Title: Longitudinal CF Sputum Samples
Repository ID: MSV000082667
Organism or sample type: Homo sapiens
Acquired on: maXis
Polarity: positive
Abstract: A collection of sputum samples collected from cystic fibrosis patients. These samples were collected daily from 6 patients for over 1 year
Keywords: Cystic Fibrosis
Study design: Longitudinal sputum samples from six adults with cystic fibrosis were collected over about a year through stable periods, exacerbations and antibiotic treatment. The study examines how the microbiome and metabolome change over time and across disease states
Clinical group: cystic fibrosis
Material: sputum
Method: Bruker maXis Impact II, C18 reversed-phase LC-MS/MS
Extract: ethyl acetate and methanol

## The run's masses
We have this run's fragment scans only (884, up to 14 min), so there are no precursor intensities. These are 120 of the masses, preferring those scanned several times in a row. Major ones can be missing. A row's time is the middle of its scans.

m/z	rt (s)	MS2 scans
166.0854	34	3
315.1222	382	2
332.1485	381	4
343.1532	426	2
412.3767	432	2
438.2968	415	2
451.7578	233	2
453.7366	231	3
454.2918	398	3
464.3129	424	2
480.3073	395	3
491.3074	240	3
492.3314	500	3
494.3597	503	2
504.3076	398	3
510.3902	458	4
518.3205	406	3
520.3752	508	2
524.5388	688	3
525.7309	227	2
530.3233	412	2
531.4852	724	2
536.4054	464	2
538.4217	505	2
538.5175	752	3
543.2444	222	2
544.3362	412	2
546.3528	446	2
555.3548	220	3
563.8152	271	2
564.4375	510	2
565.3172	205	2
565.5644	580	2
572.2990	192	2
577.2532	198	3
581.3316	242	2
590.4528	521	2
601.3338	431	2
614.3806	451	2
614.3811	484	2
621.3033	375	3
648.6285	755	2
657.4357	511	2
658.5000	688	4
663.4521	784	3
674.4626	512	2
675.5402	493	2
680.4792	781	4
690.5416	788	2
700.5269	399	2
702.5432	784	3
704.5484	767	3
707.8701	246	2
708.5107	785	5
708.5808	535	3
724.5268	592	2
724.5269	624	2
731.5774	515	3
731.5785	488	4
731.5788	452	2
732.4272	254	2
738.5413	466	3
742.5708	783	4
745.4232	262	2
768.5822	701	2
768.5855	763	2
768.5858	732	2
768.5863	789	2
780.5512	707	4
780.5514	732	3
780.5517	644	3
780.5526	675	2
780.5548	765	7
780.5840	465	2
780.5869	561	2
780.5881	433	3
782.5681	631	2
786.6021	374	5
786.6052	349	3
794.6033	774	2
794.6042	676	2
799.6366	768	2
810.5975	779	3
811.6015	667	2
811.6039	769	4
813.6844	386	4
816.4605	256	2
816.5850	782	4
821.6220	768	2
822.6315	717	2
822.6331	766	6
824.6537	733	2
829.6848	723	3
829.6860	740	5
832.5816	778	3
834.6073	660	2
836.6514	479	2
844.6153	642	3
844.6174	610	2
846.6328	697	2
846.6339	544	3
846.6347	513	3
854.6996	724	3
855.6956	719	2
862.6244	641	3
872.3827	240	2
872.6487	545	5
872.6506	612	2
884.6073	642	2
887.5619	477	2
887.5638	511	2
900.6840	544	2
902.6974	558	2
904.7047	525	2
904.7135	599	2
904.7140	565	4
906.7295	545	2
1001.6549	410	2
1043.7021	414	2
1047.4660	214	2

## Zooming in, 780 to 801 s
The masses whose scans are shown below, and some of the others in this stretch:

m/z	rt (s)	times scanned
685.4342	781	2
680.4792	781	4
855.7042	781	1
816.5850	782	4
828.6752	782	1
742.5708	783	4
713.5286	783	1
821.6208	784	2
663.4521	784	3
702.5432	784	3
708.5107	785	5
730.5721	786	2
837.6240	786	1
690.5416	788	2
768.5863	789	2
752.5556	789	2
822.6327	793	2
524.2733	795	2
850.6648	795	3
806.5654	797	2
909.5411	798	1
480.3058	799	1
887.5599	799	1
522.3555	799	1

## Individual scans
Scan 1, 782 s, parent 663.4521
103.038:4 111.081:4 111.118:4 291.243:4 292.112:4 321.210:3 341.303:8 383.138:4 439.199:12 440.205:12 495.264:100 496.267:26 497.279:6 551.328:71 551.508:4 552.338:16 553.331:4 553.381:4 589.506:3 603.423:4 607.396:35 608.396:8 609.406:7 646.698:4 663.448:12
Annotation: Peaks explained: 551.328 C34H48O4P+, 497.279 C30H42O4P+, 495.264 C30H40O4P+, 439.199 C26H32O4P+, 383.138 C22H24O4P+. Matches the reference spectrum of Tris(2,4-di-tert-butylphenyl)phosphate. Formula C42H63O4P, ion [M+H]+, structure CC(C)(C)c1ccc(OP(=O)(Oc2ccc(C(C)(C)C)cc2C(C)(C)C)Oc2ccc(C(C)(C)C)cc2C(C)(C)C)c(C(C)(C)C)c1. A positional isomer or stereoisomer could give the same spectrum.

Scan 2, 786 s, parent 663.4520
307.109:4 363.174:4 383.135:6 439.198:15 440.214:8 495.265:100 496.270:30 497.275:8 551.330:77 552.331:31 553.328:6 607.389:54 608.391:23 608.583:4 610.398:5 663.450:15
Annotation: Assigned product ions: 607.389 C38H56O4P+, 495.265 C30H40O4P+. Neutral formula C42H63O4P ([M+H]+); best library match Tris(2,4-di-tert-butylphenyl)phosphate, SMILES CC(C)(C)c1ccc(OP(=O)(Oc2ccc(C(C)(C)C)cc2C(C)(C)C)Oc2ccc(C(C)(C)C)cc2C(C)(C)C)c(C(C)(C)C)c1.

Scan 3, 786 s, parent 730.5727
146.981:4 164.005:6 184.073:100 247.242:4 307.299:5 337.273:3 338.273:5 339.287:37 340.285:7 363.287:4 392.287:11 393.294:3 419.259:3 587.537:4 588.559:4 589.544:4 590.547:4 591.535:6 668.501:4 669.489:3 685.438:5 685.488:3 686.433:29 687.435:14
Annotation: Assigned product ions: 363.287 C23H39O3+, 339.287 C21H39O3+, 307.299 C21H39O+, 247.242 C18H31+. Ion formula C41H81NO7P+; adduct and structure open. Class: Glycerophospholipids.

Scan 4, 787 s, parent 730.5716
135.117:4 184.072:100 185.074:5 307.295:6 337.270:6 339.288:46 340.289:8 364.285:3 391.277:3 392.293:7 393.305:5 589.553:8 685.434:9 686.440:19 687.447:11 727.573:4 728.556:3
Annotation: Peaks explained: 589.553 C39H73O3+, 392.293 C27H38NO+, 339.288 C21H39O3+. Ion formula C41H81NO7P+; adduct and structure open. Class: Glycerophospholipids.

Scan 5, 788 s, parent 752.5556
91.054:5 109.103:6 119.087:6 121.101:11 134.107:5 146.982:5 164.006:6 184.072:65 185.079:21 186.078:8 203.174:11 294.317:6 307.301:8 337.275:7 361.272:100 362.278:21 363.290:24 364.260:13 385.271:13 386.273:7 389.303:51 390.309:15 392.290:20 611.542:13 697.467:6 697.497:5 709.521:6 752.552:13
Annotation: Peaks explained: 392.290 C20H43NO4P+, 389.303 C25H41O3+, 361.272 C23H37O3+. Ion formula C43H79NO7P+; adduct and structure open. Class: Glycerophospholipids.

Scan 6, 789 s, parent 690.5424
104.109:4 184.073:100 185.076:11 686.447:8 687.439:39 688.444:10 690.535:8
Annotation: ether phosphatidylcholine; PC O-30:1; C38H76NO7P; [M+H]+.

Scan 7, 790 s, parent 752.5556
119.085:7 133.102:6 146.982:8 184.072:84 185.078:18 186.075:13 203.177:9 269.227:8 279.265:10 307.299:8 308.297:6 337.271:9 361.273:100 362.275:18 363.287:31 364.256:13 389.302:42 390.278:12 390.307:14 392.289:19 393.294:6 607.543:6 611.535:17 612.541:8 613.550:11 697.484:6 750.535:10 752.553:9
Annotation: Peaks explained: 392.289 C20H43NO4P+, 389.302 C25H41O3+, 363.287 C23H39O3+, 361.273 C23H37O3+. Ion formula C43H79NO7P+; adduct and structure open. Class: Glycerophospholipids.

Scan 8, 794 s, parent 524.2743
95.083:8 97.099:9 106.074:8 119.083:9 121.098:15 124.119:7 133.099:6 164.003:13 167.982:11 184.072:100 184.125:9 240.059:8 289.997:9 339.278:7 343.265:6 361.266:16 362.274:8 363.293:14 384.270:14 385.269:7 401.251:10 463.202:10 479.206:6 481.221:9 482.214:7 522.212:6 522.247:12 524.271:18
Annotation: Assigned ions: 240.059 C5H16NNaO6P+, 167.982 C4H4NNaO3P+. Best ion formula, uncertain: C25H44NNaO7P+. Class: Glycerophospholipids.

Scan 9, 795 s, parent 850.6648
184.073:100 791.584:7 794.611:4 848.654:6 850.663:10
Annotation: [M+H]+ of PC O-42:5, C50H92NO7P (rule-based lipid annotation).

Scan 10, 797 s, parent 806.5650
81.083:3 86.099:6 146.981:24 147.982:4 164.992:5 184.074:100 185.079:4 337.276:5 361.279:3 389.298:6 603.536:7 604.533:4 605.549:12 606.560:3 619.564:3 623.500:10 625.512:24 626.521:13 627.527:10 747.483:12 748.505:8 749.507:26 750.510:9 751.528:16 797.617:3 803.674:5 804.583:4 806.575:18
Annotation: Ion formula C46H81NO8P+; adduct and structure open. A better scan would help confirm this.

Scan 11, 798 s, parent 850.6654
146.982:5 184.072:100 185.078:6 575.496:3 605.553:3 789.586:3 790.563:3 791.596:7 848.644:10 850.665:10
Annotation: C50H93NO7P+; most likely C50H92NO7P as [M+H]+. No structure assigned.

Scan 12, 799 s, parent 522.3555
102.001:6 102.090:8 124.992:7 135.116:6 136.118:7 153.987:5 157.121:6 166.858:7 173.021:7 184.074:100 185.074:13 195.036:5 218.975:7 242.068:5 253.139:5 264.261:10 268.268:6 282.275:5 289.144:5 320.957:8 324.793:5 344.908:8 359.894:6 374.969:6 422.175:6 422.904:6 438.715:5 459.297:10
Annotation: Ion formula C26H53NO7P+; adduct and structure open. A better scan would help confirm this.

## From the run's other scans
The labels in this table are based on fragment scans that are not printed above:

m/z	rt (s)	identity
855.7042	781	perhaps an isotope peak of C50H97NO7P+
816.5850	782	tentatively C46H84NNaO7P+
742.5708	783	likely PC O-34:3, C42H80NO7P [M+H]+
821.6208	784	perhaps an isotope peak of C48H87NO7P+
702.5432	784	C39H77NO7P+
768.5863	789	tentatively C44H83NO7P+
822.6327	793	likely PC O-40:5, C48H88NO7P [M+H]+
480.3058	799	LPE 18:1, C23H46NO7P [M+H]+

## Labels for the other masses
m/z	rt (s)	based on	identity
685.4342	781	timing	probably [M+Na]+ of the molecule that gives 663.4521 (putatively Tris(2,4-di-tert-butylphenyl)phosphate), usually a lab contaminant
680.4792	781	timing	probably [M+NH4]+ of the molecule that gives 663.4521 (putatively Tris(2,4-di-tert-butylphenyl)phosphate), usually a lab contaminant
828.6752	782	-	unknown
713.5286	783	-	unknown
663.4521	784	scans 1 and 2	putatively Tris(2,4-di-tert-butylphenyl)phosphate, C42H63O4P [M+H]+, usually a lab contaminant
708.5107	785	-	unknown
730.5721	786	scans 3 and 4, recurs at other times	C41H81NO7P+ (perhaps background, or a peak's tail)
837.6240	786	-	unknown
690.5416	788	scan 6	PC O-30:1, C38H76NO7P [M+H]+
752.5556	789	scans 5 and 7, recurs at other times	C43H79NO7P+ (perhaps background, or a peak's tail)
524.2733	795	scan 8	tentatively C25H44NNaO7P+
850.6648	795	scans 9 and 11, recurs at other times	PC O-42:5, C50H92NO7P [M+H]+ (perhaps background, or a peak's tail)
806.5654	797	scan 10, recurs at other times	probably C46H81NO8P+ (perhaps background, or a peak's tail)
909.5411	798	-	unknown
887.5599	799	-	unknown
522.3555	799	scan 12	probably C26H53NO7P+

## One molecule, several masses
- At 784 s, 3 masses probably come from one molecule, putatively Tris(2,4-di-tert-butylphenyl)phosphate (C42H63O4P), usually a lab contaminant: 663.4521 [M+H]+, 685.4342 [M+Na]+ and 680.4792 [M+NH4]+.